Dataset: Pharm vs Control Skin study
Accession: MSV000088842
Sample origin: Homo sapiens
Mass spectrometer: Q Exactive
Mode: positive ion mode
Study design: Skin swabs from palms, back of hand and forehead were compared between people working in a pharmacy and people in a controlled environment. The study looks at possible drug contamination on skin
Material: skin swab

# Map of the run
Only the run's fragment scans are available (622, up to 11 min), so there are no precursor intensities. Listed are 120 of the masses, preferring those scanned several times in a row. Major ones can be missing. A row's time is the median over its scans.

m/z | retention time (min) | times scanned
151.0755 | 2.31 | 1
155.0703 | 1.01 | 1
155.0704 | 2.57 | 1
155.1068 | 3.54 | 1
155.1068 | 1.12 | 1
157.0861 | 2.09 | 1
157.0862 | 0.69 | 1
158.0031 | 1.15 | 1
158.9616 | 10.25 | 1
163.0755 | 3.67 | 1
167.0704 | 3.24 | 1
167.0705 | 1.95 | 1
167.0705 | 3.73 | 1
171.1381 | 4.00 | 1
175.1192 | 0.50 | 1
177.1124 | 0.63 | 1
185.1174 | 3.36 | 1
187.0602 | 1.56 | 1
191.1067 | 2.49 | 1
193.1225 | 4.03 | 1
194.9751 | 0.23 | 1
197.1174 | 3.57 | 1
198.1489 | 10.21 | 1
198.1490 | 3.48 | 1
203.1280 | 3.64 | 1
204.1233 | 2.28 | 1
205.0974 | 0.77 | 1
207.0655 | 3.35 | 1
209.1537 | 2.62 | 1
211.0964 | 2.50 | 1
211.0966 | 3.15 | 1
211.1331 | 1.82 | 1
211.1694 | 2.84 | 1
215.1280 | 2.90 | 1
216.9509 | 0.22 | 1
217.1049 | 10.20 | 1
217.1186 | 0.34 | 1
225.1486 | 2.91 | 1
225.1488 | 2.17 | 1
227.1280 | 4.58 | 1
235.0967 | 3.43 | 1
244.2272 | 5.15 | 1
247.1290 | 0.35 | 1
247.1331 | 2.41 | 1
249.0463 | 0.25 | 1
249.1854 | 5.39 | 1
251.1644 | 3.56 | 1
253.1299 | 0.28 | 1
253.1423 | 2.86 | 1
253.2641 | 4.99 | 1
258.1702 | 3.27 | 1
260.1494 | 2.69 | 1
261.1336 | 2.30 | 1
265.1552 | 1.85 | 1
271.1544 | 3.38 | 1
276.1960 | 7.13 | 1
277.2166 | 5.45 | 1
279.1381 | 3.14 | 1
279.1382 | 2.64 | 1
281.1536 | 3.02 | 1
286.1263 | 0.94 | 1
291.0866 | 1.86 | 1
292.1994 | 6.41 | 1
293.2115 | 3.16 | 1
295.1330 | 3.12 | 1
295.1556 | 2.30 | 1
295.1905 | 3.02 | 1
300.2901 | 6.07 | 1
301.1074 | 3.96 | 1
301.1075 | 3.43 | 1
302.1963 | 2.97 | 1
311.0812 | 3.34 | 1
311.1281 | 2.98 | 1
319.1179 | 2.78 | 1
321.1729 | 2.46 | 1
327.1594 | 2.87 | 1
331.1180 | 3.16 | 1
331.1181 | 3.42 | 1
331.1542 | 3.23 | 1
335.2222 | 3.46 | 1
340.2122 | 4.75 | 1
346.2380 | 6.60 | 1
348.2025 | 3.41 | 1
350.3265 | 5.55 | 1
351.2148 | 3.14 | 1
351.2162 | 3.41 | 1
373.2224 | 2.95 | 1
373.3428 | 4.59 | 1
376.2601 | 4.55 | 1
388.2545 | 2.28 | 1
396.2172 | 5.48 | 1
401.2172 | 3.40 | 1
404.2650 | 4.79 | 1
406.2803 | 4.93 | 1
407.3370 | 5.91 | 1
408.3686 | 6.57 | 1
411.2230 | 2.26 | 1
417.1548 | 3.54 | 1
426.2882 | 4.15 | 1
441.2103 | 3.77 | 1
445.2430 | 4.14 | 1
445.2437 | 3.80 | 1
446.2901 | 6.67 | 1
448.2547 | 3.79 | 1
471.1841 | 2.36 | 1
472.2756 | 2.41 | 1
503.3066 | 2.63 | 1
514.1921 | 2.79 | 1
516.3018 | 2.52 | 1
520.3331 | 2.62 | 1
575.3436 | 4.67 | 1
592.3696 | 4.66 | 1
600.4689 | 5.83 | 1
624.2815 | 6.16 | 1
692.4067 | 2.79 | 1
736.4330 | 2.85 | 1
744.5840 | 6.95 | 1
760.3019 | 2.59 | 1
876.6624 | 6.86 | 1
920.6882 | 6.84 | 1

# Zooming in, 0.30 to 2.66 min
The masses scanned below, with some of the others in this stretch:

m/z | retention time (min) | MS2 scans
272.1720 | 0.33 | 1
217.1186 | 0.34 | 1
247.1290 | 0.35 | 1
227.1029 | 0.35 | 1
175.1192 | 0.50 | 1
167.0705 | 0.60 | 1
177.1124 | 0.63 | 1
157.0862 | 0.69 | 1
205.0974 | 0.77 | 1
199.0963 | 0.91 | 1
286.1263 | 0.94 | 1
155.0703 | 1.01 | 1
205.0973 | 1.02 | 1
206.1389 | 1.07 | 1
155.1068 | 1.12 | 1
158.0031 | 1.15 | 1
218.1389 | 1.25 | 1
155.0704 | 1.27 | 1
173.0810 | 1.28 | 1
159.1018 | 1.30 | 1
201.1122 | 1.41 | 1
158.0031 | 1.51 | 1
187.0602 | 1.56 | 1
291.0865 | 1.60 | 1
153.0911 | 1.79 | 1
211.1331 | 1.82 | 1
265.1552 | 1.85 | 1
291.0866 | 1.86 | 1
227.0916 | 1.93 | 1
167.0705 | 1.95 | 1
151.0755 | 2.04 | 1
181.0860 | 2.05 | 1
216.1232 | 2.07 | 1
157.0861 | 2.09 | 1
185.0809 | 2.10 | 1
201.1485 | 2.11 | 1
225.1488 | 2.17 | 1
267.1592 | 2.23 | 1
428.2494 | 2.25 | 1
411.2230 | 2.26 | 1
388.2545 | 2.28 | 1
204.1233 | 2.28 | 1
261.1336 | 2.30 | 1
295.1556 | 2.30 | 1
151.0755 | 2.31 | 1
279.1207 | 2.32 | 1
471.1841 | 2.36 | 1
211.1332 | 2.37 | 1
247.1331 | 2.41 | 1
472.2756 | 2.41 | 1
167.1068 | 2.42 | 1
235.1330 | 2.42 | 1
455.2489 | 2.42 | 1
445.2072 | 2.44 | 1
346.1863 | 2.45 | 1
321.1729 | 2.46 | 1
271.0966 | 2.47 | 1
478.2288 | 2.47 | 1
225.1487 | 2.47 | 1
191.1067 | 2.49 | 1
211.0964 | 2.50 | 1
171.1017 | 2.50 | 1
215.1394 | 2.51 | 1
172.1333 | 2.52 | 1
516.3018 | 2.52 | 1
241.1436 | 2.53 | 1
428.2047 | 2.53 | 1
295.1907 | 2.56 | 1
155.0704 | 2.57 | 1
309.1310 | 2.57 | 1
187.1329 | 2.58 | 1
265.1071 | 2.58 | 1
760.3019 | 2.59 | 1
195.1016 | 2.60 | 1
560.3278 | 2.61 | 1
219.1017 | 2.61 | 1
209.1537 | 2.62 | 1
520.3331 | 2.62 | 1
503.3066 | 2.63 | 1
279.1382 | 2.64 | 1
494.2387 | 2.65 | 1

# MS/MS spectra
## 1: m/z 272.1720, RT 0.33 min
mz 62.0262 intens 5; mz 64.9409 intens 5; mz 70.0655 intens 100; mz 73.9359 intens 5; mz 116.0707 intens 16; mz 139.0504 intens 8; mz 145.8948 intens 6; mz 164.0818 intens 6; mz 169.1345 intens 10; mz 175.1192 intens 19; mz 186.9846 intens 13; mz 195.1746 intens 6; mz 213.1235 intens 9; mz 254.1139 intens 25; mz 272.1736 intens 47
C11H22N5O3+; most likely C11H21N5O3 as [M+H]+. No structure assigned.
Peak formulas, by exact mass:
70.0655 = C4H8N+
116.0707 = C5H10NO2+
139.0504 = C6H7N2O2+
164.0818 = C8H10N3O+
169.1345 = C9H17N2O+
175.1192 = C6H15N4O2+
213.1235 = C10H17N2O3+
272.1736 = precursor
Ranked candidates for C11H21N5O3 [M+H]+:
Prolylarginine, N=C(N)NCCCC(NC(=O)C1CCCN1)C(=O)O (13%)
NC(N)=NCCCC(N)C(=O)N1CCCC1C(=O)O (4%)
other (83%)

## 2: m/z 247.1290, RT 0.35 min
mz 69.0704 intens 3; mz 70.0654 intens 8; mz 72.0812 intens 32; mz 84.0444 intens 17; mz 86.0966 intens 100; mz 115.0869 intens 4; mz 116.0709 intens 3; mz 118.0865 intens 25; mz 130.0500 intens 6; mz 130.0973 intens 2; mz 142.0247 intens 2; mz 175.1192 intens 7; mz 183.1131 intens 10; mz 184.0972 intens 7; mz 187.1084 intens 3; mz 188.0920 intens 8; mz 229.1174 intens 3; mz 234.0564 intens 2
Level 3: related to the [M+H]+ ion of gamma-Glutamyl-2-aminobutyric acid, CCC(NC(=O)CCC(N)C(=O)O)C(=O)O, with +CH2 (+14.0157 Da). So [M+H]+ of C10H18N2O5. The link is tentative.
Peak formulas, by exact mass:
69.0704 = C5H9+
72.0812 = C4H10N+
84.0444 = C4H6NO+
86.0966 = C5H12N+
116.0709 = C5H10NO2+
118.0865 = C5H12NO2+
130.0500 = C5H8NO3+
187.1084 = C8H15N2O3+

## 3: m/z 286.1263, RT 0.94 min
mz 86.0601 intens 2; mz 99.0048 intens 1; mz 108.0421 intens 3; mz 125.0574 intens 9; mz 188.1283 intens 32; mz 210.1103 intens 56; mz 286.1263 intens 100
C11H21NNaO6+; most likely C11H21NO6 as [M+Na]+. No structure assigned.
Peak formulas, by exact mass:
108.0421 = C4H7NNaO+
125.0574 = C5H10NaO2+
188.1283 = C9H18NO3+
210.1103 = C9H17NNaO3+
286.1263 = precursor

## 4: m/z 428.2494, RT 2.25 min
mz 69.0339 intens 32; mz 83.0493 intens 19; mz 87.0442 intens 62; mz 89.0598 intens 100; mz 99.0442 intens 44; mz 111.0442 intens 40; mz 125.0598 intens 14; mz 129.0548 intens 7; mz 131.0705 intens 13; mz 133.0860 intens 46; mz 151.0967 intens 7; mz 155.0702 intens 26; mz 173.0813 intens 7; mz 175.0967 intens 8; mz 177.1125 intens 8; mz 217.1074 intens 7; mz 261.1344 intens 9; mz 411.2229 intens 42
C18H38NO10+; most likely C18H34O10 as [M+NH4]+. No structure assigned.
Peak formulas, by exact mass:
69.0339 = C4H5O+
83.0493 = C5H7O+
87.0442 = C4H7O2+
89.0598 = C4H9O2+
99.0442 = C5H7O2+
111.0442 = C6H7O2+
125.0598 = C7H9O2+
129.0548 = C6H9O3+
131.0705 = C6H11O3+
133.0860 = C6H13O3+
151.0967 = C6H15O4+
155.0702 = C8H11O3+
173.0813 = C8H13O4+
175.0967 = C8H15O4+
177.1125 = C8H17O4+
217.1074 = C10H17O5+
411.2229 = C18H35O10+

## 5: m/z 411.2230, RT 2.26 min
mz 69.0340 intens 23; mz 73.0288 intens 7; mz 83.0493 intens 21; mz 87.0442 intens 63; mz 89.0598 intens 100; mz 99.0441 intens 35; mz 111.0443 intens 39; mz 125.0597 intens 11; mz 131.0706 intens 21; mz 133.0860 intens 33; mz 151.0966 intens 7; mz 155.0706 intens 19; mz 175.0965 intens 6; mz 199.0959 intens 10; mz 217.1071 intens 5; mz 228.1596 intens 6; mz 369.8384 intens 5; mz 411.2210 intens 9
Comes out with scan 4, and the two masses fit one molecule, C18H34O10, as [M+NH4]+ there and [M+H]+ here. That would make the ion C18H35O10+.
Peak formulas, by exact mass:
69.0340 = C4H5O+
73.0288 = C3H5O2+
83.0493 = C5H7O+
87.0442 = C4H7O2+
89.0598 = C4H9O2+
99.0441 = C5H7O2+
111.0443 = C6H7O2+
125.0597 = C7H9O2+
131.0706 = C6H11O3+
133.0860 = C6H13O3+
151.0966 = C6H15O4+
155.0706 = C8H11O3+
175.0965 = C8H15O4+
199.0959 = C10H15O4+
217.1071 = C10H17O5+
411.2210 = precursor
Ranked candidates for C18H34O10 [M+H]+:
OCCOCCOCCOC1COC2C(OCCOCCOCCO)COC12 (in silico) (10%)
other (90%)

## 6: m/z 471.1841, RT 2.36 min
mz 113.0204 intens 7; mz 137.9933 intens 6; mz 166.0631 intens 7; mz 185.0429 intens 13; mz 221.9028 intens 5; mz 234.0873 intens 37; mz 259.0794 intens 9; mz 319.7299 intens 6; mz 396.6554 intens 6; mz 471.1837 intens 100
C20H32NaO11+; most likely C20H32O11 as [M+Na]+. No structure assigned.
Peak formulas, by exact mass:
113.0204 = C3H6NaO3+
166.0631 = C9H10O3+•
185.0429 = C6H10NaO5+
234.0873 = C11H15NaO4+•
259.0794 = C9H16NaO7+
471.1837 = precursor
Ranked candidates for C20H32O11 [M+Na]+:
COc1cc(OC(CO)COC2OC(CO)C(O)C(O)C2O)c(OC)cc1CCCO (27%)
COc1cc(CCCO)cc(OC)c1OC(CO)COC1OC(CO)C(O)C(O)C1O (in silico) (14%)
other (59%)

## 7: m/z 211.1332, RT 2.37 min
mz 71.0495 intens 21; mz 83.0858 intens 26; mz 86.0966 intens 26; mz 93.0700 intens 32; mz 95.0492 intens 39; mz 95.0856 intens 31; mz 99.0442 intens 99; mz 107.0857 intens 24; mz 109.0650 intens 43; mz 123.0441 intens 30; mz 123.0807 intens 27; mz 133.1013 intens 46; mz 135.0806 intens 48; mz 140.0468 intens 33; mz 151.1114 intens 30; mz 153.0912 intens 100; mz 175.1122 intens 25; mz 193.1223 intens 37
The ion is best explained as C12H19O3+.
Peak formulas, by exact mass:
71.0495 = C4H7O+
83.0858 = C6H11+
93.0700 = C7H9+
95.0492 = C6H7O+
95.0856 = C7H11+
99.0442 = C5H7O2+
107.0857 = C8H11+
109.0650 = C7H9O+
123.0441 = C7H7O2+
123.0807 = C8H11O+
133.1013 = C10H13+
135.0806 = C9H11O+
140.0468 = C7H8O3+•
151.1114 = C10H15O+
153.0912 = C9H13O2+
175.1122 = C12H15O+
193.1223 = C12H17O2+

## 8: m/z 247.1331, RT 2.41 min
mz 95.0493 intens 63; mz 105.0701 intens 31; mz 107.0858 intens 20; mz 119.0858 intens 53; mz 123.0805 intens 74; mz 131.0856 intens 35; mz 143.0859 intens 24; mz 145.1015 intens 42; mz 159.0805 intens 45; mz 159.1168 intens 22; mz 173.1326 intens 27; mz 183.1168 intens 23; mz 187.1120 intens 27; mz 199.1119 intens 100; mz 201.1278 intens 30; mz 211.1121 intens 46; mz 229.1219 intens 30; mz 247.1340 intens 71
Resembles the [M+H-2H2O]+ spectrum of Dihydroartemisinin (CC1CCC2C(C)C(O)OC3OC4(C)CCC1C32OO4, m/z 249.1485); the precursor differs by -H2. Ion formula C15H19O3+. Treat the relationship as a lead only.
Peak formulas, by exact mass:
95.0493 = C6H7O+
105.0701 = C8H9+
107.0858 = C8H11+
119.0858 = C9H11+
123.0805 = C8H11O+
131.0856 = C10H11+
143.0859 = C11H11+
145.1015 = C11H13+
159.0805 = C11H11O+
159.1168 = C12H15+
173.1326 = C13H17+
183.1168 = C14H15+
187.1120 = C13H15O+
201.1278 = C14H17O+
211.1121 = C15H15O+
229.1219 = C15H17O2+
247.1340 = precursor

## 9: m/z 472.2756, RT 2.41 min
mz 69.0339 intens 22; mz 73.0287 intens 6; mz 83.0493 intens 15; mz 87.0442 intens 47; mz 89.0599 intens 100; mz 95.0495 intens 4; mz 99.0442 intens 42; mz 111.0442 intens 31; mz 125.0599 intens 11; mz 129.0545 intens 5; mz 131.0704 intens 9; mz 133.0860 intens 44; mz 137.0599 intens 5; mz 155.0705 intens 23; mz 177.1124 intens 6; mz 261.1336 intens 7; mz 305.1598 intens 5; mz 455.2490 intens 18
C20H42NO11+; most likely C20H38O11 as [M+NH4]+. No structure assigned.
Peak formulas, by exact mass:
69.0339 = C4H5O+
73.0287 = C3H5O2+
83.0493 = C5H7O+
87.0442 = C4H7O2+
89.0599 = C4H9O2+
95.0495 = C6H7O+
99.0442 = C5H7O2+
111.0442 = C6H7O2+
125.0599 = C7H9O2+
129.0545 = C6H9O3+
131.0704 = C6H11O3+
133.0860 = C6H13O3+
137.0599 = C8H9O2+
155.0705 = C8H11O3+
177.1124 = C8H17O4+
455.2490 = C20H39O11+
Ranked candidates for C20H38O11 [M+NH4]+:
OCCOCCOCCOCCOC1COC2C(OCCOCCOCCO)COC12 (in silico) (12%)
OCCOCCOCCOCCOC=COC=COCCOCCOCCOCCO (in silico) (3%)
other (85%)

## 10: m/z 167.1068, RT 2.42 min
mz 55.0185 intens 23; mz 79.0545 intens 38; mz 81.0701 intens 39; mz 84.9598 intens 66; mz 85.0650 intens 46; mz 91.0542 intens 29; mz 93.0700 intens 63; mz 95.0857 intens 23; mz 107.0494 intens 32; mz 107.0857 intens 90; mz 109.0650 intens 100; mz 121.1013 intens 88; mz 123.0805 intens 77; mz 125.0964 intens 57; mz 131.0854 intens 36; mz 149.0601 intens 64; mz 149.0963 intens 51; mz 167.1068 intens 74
Ion formula C10H15O2+; adduct and structure open.
Peak formulas, by exact mass:
55.0185 = C3H3O+
79.0545 = C6H7+
81.0701 = C6H9+
85.0650 = C5H9O+
91.0542 = C7H7+
93.0700 = C7H9+
95.0857 = C7H11+
107.0494 = C7H7O+
107.0857 = C8H11+
109.0650 = C7H9O+
121.1013 = C9H13+
123.0805 = C8H11O+
125.0964 = C8H13O+
131.0854 = C10H11+
149.0963 = C10H13O+
167.1068 = precursor

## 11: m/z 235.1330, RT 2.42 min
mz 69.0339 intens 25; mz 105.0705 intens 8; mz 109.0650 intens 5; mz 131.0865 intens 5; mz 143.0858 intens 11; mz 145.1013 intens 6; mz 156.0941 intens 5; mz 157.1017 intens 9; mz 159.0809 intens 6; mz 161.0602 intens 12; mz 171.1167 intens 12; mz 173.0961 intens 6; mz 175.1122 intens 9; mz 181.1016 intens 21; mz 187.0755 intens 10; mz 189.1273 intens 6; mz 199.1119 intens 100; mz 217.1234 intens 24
Ion formula C14H19O3+; adduct and structure open.
Peak formulas, by exact mass:
69.0339 = C4H5O+
105.0705 = C8H9+
109.0650 = C7H9O+
131.0865 = C10H11+
143.0858 = C11H11+
145.1013 = C11H13+
157.1017 = C12H13+
159.0809 = C11H11O+
161.0602 = C10H9O2+
171.1167 = C13H15+
173.0961 = C12H13O+
175.1122 = C12H15O+
181.1016 = C14H13+
187.0755 = C12H11O2+
189.1273 = C13H17O+
199.1119 = C14H15O+
217.1234 = C14H17O2+

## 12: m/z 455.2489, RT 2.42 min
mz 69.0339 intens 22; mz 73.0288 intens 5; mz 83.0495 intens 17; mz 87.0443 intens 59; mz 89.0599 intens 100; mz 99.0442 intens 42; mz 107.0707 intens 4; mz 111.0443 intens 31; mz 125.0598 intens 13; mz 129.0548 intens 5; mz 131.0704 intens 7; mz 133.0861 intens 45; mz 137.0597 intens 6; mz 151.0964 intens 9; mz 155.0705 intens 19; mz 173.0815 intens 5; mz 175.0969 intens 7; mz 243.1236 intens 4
Comes out with scan 9, and the two masses fit one molecule, C20H38O11, as [M+NH4]+ there and [M+H]+ here. That would make the ion C20H39O11+.
Peak formulas, by exact mass:
69.0339 = C4H5O+
73.0288 = C3H5O2+
83.0495 = C5H7O+
87.0443 = C4H7O2+
89.0599 = C4H9O2+
99.0442 = C5H7O2+
111.0443 = C6H7O2+
125.0598 = C7H9O2+
129.0548 = C6H9O3+
131.0704 = C6H11O3+
133.0861 = C6H13O3+
137.0597 = C8H9O2+
151.0964 = C6H15O4+
155.0705 = C8H11O3+
173.0815 = C8H13O4+
175.0969 = C8H15O4+
243.1236 = C12H19O5+

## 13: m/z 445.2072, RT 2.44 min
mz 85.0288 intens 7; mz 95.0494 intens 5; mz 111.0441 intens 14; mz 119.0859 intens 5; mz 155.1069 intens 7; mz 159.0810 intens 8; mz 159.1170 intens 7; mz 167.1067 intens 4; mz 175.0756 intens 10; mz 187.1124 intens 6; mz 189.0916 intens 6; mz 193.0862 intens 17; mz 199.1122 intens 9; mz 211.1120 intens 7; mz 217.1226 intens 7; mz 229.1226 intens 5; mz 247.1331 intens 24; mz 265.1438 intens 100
[M+H]+ of C21H32O10; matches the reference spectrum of CC(C=CC1(O)C2(C)COC1(C)CC(OC1OC(CO)C(O)C(O)C1O)C2)=CC(=O)O. Isomers are not excluded. (Prenol lipids).
Peak formulas, by exact mass:
85.0288 = C4H5O2+
95.0494 = C6H7O+
111.0441 = C6H7O2+
119.0859 = C9H11+
155.1069 = C9H15O2+
159.0810 = C11H11O+
159.1170 = C12H15+
167.1067 = C10H15O2+
175.0756 = C11H11O2+
187.1124 = C13H15O+
193.0862 = C11H13O3+
199.1122 = C14H15O+
211.1120 = C15H15O+
217.1226 = C14H17O2+
229.1226 = C15H17O2+
247.1331 = C15H19O3+
265.1438 = C15H21O4+

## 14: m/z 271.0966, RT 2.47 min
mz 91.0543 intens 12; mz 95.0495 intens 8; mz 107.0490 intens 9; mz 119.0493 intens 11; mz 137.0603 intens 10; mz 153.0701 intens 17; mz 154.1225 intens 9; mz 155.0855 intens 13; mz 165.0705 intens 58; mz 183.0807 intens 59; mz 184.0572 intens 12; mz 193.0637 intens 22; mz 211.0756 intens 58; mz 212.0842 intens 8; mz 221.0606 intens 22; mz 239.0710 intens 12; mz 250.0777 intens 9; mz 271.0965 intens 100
C16H15O4+; most likely C16H14O4 as [M+H]+. No structure assigned. Class: Stilbenes.
Peak formulas, by exact mass:
91.0543 = C7H7+
95.0495 = C6H7O+
107.0490 = C7H7O+
119.0493 = C8H7O+
137.0603 = C8H9O2+
153.0701 = C12H9+
155.0855 = C12H11+
165.0705 = C13H9+
183.0807 = C13H11O+
211.0756 = C14H11O2+
212.0842 = C14H12O2+•
221.0606 = C15H9O2+
239.0710 = C15H11O3+
271.0965 = precursor
Ranked candidates for C16H14O4 [M+H]+:
COc1cc(C=Cc2ccc(O)c(C=O)c2)ccc1O (12%)
COc1cc(C=Cc2ccc(O)cc2)cc(C=O)c1O (in silico) (5%)
other (83%)

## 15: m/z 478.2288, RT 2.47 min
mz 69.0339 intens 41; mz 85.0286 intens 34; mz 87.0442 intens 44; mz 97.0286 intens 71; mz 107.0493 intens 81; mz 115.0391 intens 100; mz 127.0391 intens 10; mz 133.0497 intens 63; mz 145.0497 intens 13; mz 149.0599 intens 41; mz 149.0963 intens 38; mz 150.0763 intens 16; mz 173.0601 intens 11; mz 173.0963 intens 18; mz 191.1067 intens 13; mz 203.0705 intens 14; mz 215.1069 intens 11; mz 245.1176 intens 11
Level 2: C21H32O11 | [M+NH4]+ | CC(CCc1ccc(O)cc1)OC1OC(COC2OCC(O)(CO)C2O)C(O)C(O)C1O A positional isomer or stereoisomer could give the same spectrum. Class: Lipids and lipid-like molecules > Fatty Acyls.
Peak formulas, by exact mass:
69.0339 = C4H5O+
85.0286 = C4H5O2+
87.0442 = C4H7O2+
97.0286 = C5H5O2+
107.0493 = C7H7O+
115.0391 = C5H7O3+
127.0391 = C6H7O3+
133.0497 = C5H9O4+
145.0497 = C6H9O4+
149.0599 = C9H9O2+
149.0963 = C10H13O+
150.0763 = C5H12NO4+
173.0601 = C11H9O2+
173.0963 = C12H13O+
191.1067 = C12H15O2+
203.0705 = C12H11O3+
215.1069 = C14H15O2+
245.1176 = C15H17O3+

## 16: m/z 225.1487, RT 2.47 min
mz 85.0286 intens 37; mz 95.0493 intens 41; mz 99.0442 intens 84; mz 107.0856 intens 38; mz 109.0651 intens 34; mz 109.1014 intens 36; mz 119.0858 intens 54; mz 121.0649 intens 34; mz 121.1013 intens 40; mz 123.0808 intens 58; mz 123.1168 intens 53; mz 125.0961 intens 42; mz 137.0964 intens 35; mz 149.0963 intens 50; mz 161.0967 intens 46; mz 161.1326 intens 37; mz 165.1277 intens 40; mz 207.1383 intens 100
C13H21O3+; most likely C13H20O3 as [M+H]+. No structure assigned.
Peak formulas, by exact mass:
85.0286 = C4H5O2+
95.0493 = C6H7O+
99.0442 = C5H7O2+
107.0856 = C8H11+
109.0651 = C7H9O+
109.1014 = C8H13+
119.0858 = C9H11+
121.0649 = C8H9O+
121.1013 = C9H13+
123.0808 = C8H11O+
123.1168 = C9H15+
125.0961 = C8H13O+
137.0964 = C9H13O+
149.0963 = C10H13O+
161.0967 = C11H13O+
161.1326 = C12H17+
165.1277 = C11H17O+
207.1383 = C13H19O2+

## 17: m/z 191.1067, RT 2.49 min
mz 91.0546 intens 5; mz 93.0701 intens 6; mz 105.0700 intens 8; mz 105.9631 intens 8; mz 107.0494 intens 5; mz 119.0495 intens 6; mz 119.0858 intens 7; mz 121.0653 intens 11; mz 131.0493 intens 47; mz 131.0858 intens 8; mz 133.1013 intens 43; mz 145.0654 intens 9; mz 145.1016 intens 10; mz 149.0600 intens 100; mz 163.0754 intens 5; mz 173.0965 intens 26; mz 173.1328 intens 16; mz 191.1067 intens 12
Ion formula C12H15O2+; adduct and structure open.
Peak formulas, by exact mass:
91.0546 = C7H7+
93.0701 = C7H9+
105.0700 = C8H9+
107.0494 = C7H7O+
119.0495 = C8H7O+
119.0858 = C9H11+
121.0653 = C8H9O+
131.0493 = C9H7O+
131.0858 = C10H11+
133.1013 = C10H13+
145.0654 = C10H9O+
145.1016 = C11H13+
149.0600 = C9H9O2+
163.0754 = C10H11O2+
173.0965 = C12H13O+
191.1067 = precursor

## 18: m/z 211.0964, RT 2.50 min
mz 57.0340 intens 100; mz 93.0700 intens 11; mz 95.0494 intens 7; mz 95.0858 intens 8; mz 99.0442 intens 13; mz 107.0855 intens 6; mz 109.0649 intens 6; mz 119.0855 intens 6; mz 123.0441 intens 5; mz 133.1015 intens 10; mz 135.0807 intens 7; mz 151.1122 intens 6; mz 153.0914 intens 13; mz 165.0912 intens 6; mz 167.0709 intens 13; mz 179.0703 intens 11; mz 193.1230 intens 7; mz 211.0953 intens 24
Ion formula C11H15O4+; adduct and structure open.
Peak formulas, by exact mass:
57.0340 = C3H5O+
93.0700 = C7H9+
95.0494 = C6H7O+
95.0858 = C7H11+
99.0442 = C5H7O2+
107.0855 = C8H11+
109.0649 = C7H9O+
119.0855 = C9H11+
123.0441 = C7H7O2+
133.1015 = C10H13+
135.0807 = C9H11O+
153.0914 = C9H13O2+
165.0912 = C10H13O2+
167.0709 = C9H11O3+
179.0703 = C10H11O3+
211.0953 = precursor

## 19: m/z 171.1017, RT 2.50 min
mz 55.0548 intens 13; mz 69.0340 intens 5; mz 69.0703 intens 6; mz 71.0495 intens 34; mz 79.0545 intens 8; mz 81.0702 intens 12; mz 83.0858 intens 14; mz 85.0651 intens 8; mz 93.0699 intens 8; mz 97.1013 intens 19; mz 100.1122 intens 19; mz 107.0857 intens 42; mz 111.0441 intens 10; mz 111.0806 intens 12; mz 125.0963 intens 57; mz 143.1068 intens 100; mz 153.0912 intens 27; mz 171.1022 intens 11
Ion formula C9H15O3+; adduct and structure open.
Peak formulas, by exact mass:
55.0548 = C4H7+
69.0340 = C4H5O+
69.0703 = C5H9+
71.0495 = C4H7O+
79.0545 = C6H7+
81.0702 = C6H9+
83.0858 = C6H11+
85.0651 = C5H9O+
93.0699 = C7H9+
97.1013 = C7H13+
107.0857 = C8H11+
111.0441 = C6H7O2+
111.0806 = C7H11O+
125.0963 = C8H13O+
143.1068 = C8H15O2+
153.0912 = C9H13O2+
171.1022 = precursor

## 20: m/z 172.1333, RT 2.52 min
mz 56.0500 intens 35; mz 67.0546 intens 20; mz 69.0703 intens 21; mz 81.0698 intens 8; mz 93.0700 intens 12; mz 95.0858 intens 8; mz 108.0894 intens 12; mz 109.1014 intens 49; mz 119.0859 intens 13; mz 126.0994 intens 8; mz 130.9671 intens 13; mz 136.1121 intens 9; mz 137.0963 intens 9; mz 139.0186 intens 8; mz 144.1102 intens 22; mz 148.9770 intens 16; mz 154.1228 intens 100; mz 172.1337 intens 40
Ion formula C9H18NO2+; adduct and structure open.
Peak formulas, by exact mass:
56.0500 = C3H6N+
67.0546 = C5H7+
69.0703 = C5H9+
81.0698 = C6H9+
93.0700 = C7H9+
95.0858 = C7H11+
109.1014 = C8H13+
119.0859 = C9H11+
136.1121 = C9H14N+
137.0963 = C9H13O+
154.1228 = C9H16NO+
172.1337 = precursor

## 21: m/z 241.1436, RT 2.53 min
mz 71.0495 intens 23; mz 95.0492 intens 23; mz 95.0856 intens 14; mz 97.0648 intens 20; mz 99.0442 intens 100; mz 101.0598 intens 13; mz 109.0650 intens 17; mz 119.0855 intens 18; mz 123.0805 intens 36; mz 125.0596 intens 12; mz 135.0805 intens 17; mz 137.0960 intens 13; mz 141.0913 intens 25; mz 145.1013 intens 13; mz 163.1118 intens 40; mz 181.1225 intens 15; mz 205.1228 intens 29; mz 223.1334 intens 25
Ion formula C13H21O4+; adduct and structure open.
Peak formulas, by exact mass:
71.0495 = C4H7O+
95.0492 = C6H7O+
95.0856 = C7H11+
97.0648 = C6H9O+
99.0442 = C5H7O2+
101.0598 = C5H9O2+
109.0650 = C7H9O+
119.0855 = C9H11+
123.0805 = C8H11O+
125.0596 = C7H9O2+
135.0805 = C9H11O+
137.0960 = C9H13O+
141.0913 = C8H13O2+
145.1013 = C11H13+
163.1118 = C11H15O+
181.1225 = C11H17O2+
205.1228 = C13H17O2+
223.1334 = C13H19O3+
Ranked candidates for C13H20O4 [M+H]+:
tridecane-2,5,8,11-tetrone, CCC(=O)CCC(=O)CCC(=O)CCC(C)=O (10%)
tridecane-2,5,8,12-tetrone, CC(=O)CCCC(=O)CCC(=O)CCC(C)=O (6%)
tridecane-2,5,9,12-tetrone, CC(=O)CCC(=O)CCCC(=O)CCC(C)=O (6%)
other (78%)

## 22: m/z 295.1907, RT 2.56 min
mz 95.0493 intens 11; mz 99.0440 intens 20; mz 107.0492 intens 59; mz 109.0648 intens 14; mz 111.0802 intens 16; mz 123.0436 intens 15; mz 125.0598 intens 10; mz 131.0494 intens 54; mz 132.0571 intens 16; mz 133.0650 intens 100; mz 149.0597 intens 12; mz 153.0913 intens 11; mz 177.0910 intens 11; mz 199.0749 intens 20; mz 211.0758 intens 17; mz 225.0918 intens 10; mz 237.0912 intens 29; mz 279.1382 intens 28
C17H27O4+; most likely C17H26O4 as [M+H]+. No structure assigned.
Peak formulas, by exact mass:
95.0493 = C6H7O+
99.0440 = C5H7O2+
107.0492 = C7H7O+
109.0648 = C7H9O+
111.0802 = C7H11O+
123.0436 = C7H7O2+
125.0598 = C7H9O2+
131.0494 = C9H7O+
132.0571 = C9H8O+•
133.0650 = C9H9O+
149.0597 = C9H9O2+
153.0913 = C9H13O2+
177.0910 = C11H13O2+

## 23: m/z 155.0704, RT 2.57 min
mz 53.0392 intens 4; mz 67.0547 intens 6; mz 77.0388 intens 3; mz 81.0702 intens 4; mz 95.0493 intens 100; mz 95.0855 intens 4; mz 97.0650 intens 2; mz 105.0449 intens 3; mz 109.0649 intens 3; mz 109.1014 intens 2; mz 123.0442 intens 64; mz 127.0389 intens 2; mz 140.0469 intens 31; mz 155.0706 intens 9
Ion formula C8H11O3+; adduct and structure open.
Peak formulas, by exact mass:
53.0392 = C4H5+
67.0547 = C5H7+
95.0493 = C6H7O+
123.0442 = C7H7O2+
140.0469 = C7H8O3+•
155.0706 = precursor

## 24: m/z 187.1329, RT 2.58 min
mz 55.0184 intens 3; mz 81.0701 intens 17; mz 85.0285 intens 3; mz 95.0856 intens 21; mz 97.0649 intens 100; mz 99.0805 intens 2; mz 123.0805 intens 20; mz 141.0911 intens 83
Ion formula C10H19O3+; adduct and structure open.
Peak formulas, by exact mass:
81.0701 = C6H9+
95.0856 = C7H11+
97.0649 = C6H9O+
123.0805 = C8H11O+
141.0911 = C8H13O2+

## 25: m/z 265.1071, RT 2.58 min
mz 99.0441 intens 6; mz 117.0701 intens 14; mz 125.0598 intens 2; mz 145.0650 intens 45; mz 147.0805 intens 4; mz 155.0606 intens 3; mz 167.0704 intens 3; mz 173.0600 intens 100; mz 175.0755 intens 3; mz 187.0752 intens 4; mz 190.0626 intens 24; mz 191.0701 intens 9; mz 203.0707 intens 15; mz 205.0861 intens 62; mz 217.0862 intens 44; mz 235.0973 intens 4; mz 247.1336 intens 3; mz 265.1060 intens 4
Ion formula C14H17O5+; adduct and structure open.
Peak formulas, by exact mass:
99.0441 = C5H7O2+
117.0701 = C9H9+
145.0650 = C10H9O+
147.0805 = C10H11O+
173.0600 = C11H9O2+
187.0752 = C12H11O2+
190.0626 = C11H10O3+•
191.0701 = C11H11O3+
203.0707 = C12H11O3+
205.0861 = C12H13O3+
217.0862 = C13H13O3+
235.0973 = C13H15O4+
265.1060 = precursor

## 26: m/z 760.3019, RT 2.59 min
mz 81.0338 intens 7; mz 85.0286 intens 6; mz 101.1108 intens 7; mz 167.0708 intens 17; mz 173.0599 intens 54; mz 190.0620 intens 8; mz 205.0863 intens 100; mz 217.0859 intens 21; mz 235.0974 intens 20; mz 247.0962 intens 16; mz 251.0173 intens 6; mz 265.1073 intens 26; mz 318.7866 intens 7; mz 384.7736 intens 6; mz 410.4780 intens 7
[M+NH4]+ of C34H46O18. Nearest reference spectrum Eleutheroside E, C1(O)C(Oc2c(OC)cc(C3OCC4C(c5cc(OC)c(OC6OC(CO)C(O)C(O)C6O)c(OC)c5)OCC34)cc2OC)OC(CO)C(O)C1O; the fit is partial, so an isomer is as likely. Belongs to Lignans, neolignans and related compounds > Lignan glycosides.
Peak formulas, by exact mass:
167.0708 = C9H11O3+
173.0599 = C11H9O2+
205.0863 = C12H13O3+
217.0859 = C13H13O3+
235.0974 = C13H15O4+
247.0962 = C14H15O4+
265.1073 = C14H17O5+

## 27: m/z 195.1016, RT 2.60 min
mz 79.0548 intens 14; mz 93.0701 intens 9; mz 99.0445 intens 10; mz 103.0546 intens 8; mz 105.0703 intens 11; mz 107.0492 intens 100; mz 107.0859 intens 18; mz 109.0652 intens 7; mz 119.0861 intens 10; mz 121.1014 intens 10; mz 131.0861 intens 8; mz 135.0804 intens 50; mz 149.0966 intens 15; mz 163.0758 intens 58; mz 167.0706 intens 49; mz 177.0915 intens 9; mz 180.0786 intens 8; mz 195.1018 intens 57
Ion formula C11H15O3+; adduct and structure open.
Peak formulas, by exact mass:
79.0548 = C6H7+
93.0701 = C7H9+
99.0445 = C5H7O2+
103.0546 = C8H7+
105.0703 = C8H9+
107.0492 = C7H7O+
107.0859 = C8H11+
109.0652 = C7H9O+
119.0861 = C9H11+
121.1014 = C9H13+
131.0861 = C10H11+
135.0804 = C9H11O+
149.0966 = C10H13O+
163.0758 = C10H11O2+
167.0706 = C9H11O3+
177.0915 = C11H13O2+
195.1018 = precursor

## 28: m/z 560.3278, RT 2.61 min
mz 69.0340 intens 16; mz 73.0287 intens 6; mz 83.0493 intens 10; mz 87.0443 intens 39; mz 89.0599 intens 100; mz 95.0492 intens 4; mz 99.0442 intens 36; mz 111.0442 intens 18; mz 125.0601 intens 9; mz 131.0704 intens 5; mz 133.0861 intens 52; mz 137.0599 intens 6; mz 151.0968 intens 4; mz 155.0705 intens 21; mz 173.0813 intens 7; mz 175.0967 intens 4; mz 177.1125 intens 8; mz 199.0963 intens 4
C24H50NO13+; most likely C24H46O13 as [M+NH4]+. No structure assigned.
Peak formulas, by exact mass:
69.0340 = C4H5O+
73.0287 = C3H5O2+
83.0493 = C5H7O+
87.0443 = C4H7O2+
89.0599 = C4H9O2+
95.0492 = C6H7O+
99.0442 = C5H7O2+
111.0442 = C6H7O2+
125.0601 = C7H9O2+
131.0704 = C6H11O3+
133.0861 = C6H13O3+
137.0599 = C8H9O2+
155.0705 = C8H11O3+
173.0813 = C8H13O4+
177.1125 = C8H17O4+

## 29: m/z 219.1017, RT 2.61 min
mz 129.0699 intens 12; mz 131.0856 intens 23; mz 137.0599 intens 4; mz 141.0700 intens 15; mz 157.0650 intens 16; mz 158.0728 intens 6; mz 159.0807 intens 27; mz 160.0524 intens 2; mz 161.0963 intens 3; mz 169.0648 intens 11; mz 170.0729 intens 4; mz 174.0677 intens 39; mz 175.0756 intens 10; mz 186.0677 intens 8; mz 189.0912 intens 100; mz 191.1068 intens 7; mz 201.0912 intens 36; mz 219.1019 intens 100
Ion formula C13H15O3+; adduct and structure open.
Peak formulas, by exact mass:
129.0699 = C10H9+
131.0856 = C10H11+
141.0700 = C11H9+
157.0650 = C11H9O+
159.0807 = C11H11O+
169.0648 = C12H9O+
174.0677 = C11H10O2+•
175.0756 = C11H11O2+
189.0912 = C12H13O2+
191.1068 = C12H15O2+
201.0912 = C13H13O2+
219.1019 = precursor

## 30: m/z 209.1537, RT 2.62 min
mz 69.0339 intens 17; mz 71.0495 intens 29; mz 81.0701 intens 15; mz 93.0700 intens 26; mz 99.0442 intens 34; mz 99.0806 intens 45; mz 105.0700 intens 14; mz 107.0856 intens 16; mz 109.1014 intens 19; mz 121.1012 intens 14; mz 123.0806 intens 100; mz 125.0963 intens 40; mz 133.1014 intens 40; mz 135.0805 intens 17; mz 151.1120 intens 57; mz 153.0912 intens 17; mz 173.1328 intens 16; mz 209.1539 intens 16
Ion formula C13H21O2+; adduct and structure open.
Peak formulas, by exact mass:
69.0339 = C4H5O+
71.0495 = C4H7O+
81.0701 = C6H9+
93.0700 = C7H9+
99.0442 = C5H7O2+
99.0806 = C6H11O+
105.0700 = C8H9+
107.0856 = C8H11+
109.1014 = C8H13+
121.1012 = C9H13+
123.0806 = C8H11O+
125.0963 = C8H13O+
133.1014 = C10H13+
135.0805 = C9H11O+
151.1120 = C10H15O+
153.0912 = C9H13O2+
173.1328 = C13H17+
209.1539 = precursor

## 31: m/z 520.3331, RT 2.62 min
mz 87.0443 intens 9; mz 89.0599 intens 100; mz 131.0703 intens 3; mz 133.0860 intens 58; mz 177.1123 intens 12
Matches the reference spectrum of undecaethylene glycol. Formula C22H46O12, ion [M+NH4]+, structure OCCOCCOCCOCCOCCOCCOCCOCCOCCOCCOCCO. Compound class: Organic oxygen compounds / Organooxygen compounds.
Peak formulas, by exact mass:
87.0443 = C4H7O2+
89.0599 = C4H9O2+
131.0703 = C6H11O3+
133.0860 = C6H13O3+
177.1123 = C8H17O4+

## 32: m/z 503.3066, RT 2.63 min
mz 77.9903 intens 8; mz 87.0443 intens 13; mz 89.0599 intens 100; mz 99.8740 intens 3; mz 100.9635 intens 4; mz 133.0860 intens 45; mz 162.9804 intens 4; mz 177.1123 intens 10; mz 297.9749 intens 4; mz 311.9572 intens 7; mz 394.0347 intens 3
Comes out with scan 31, and the two masses fit one molecule, C22H46O12, as [M+NH4]+ there and [M+H]+ here. Likely undecaethylene glycol, OCCOCCOCCOCCOCCOCCOCCOCCOCCOCCOCCO (C22H46O12, [M+H]+). Class: Organooxygen compounds.
Peak formulas, by exact mass:
87.0443 = C4H7O2+
89.0599 = C4H9O2+
133.0860 = C6H13O3+
177.1123 = C8H17O4+
Ranked candidates for C22H46O12 [M+H]+:
undecaethylene glycol, OCCOCCOCCOCCOCCOCCOCCOCCOCCOCCOCCO (85%)
other (15%)

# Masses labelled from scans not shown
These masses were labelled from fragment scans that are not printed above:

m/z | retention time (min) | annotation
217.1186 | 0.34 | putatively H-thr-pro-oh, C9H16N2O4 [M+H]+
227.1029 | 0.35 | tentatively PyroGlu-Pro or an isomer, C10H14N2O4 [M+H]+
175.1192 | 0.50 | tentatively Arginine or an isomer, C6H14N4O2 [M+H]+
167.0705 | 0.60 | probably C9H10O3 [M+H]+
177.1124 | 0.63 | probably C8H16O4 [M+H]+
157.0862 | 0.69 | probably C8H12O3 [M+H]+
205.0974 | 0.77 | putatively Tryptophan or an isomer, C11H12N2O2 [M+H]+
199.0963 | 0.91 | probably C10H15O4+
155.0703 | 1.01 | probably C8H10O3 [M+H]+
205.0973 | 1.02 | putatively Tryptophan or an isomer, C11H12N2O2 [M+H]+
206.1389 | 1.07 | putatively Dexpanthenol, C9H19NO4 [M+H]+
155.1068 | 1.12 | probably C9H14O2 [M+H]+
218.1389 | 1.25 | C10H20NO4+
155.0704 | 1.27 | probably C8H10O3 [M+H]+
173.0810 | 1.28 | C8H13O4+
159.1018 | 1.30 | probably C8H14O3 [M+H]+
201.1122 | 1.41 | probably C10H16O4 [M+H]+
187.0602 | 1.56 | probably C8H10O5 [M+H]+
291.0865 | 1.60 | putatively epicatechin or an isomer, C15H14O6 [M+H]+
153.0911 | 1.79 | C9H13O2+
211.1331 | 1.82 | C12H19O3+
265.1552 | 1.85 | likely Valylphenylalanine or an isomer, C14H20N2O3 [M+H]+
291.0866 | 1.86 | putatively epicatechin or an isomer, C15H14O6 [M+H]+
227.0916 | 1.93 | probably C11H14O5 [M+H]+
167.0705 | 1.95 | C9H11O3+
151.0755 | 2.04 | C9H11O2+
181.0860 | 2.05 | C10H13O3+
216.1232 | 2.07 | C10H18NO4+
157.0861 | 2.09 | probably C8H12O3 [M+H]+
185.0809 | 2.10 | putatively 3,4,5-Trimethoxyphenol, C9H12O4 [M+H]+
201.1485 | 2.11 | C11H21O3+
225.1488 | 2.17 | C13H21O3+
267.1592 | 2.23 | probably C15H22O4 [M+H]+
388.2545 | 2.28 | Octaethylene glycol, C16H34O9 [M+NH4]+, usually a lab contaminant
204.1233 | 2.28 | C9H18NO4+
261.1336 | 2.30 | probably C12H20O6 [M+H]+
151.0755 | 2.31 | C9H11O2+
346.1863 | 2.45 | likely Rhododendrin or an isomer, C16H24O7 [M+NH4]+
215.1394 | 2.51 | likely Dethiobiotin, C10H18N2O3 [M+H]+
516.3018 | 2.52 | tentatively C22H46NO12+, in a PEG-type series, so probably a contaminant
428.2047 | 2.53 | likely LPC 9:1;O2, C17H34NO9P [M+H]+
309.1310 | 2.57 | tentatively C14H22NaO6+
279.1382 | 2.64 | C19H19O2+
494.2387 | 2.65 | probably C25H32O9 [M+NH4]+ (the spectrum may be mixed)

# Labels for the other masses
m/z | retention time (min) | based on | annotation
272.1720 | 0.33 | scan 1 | probably C11H21N5O3 [M+H]+
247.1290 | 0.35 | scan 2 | probably C10H18N2O5 [M+H]+
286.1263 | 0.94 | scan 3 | probably C11H21NO6 [M+Na]+
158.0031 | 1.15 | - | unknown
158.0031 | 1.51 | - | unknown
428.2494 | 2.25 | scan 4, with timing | probably [M+NH4]+ of the molecule that gives 411.2230 (C18H34O10)
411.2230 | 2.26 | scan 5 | probably C18H34O10 [M+H]+
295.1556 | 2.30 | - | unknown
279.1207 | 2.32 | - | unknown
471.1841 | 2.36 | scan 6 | probably C20H32O11 [M+Na]+
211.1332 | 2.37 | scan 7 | C12H19O3+
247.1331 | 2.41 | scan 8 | C15H19O3+
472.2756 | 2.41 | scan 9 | probably C20H38O11 [M+NH4]+, in a PEG-type series, so probably a contaminant
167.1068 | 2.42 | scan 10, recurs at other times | C10H15O2+ (perhaps background, or a peak's tail)
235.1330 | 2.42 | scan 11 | C14H19O3+
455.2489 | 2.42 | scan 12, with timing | probably [M+H]+ of the molecule that gives 472.2756 (C20H38O11), in a PEG-type series, so probably a contaminant
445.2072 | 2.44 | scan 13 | putatively CC(C=CC1(O)C2(C)COC1(C)CC(OC1OC(CO)C(O)C(O)C1O)C2)=CC(=O)O or an isomer, C21H32O10 [M+H]+
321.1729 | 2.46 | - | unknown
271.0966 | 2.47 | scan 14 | probably C16H14O4 [M+H]+
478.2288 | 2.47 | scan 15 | putatively CC(CCc1ccc(O)cc1)OC1OC(COC2OCC(O)(CO)C2O)C(O)C(O)C1O or an isomer, C21H32O11 [M+NH4]+
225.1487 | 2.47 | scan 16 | probably C13H20O3 [M+H]+
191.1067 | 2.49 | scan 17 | C12H15O2+
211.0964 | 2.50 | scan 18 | C11H15O4+
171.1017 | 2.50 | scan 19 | C9H15O3+
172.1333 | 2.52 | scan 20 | C9H18NO2+
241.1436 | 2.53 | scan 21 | C13H21O4+
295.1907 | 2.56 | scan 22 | probably C17H26O4 [M+H]+
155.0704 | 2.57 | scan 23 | C8H11O3+
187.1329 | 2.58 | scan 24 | C10H19O3+
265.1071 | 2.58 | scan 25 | C14H17O5+
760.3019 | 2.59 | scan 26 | tentatively Eleutheroside E or an isomer, C34H46O18 [M+NH4]+
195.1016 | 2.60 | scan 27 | C11H15O3+
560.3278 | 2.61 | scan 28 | probably C24H46O13 [M+NH4]+, in a PEG-type series, so probably a contaminant
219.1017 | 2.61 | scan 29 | C13H15O3+
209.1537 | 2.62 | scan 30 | C13H21O2+
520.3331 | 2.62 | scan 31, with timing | probably [M+NH4]+ of the molecule that gives 503.3066 (likely undecaethylene glycol), usually a lab contaminant
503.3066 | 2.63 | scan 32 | likely undecaethylene glycol, C22H46O12 [M+H]+, usually a lab contaminant

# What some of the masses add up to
- At 2.26 min, 2 masses probably come from one molecule, C18H34O10: 411.2230 [M+H]+ and 428.2494 [M+NH4]+.
- At 2.41 min, 2 masses probably come from one molecule, C20H38O11, in a PEG-type series, so probably a contaminant: 472.2756 [M+NH4]+ and 455.2489 [M+H]+.
- At 2.63 min, 2 masses probably come from one molecule, likely undecaethylene glycol (C22H46O12), usually a lab contaminant: 503.3066 [M+H]+ and 520.3331 [M+NH4]+.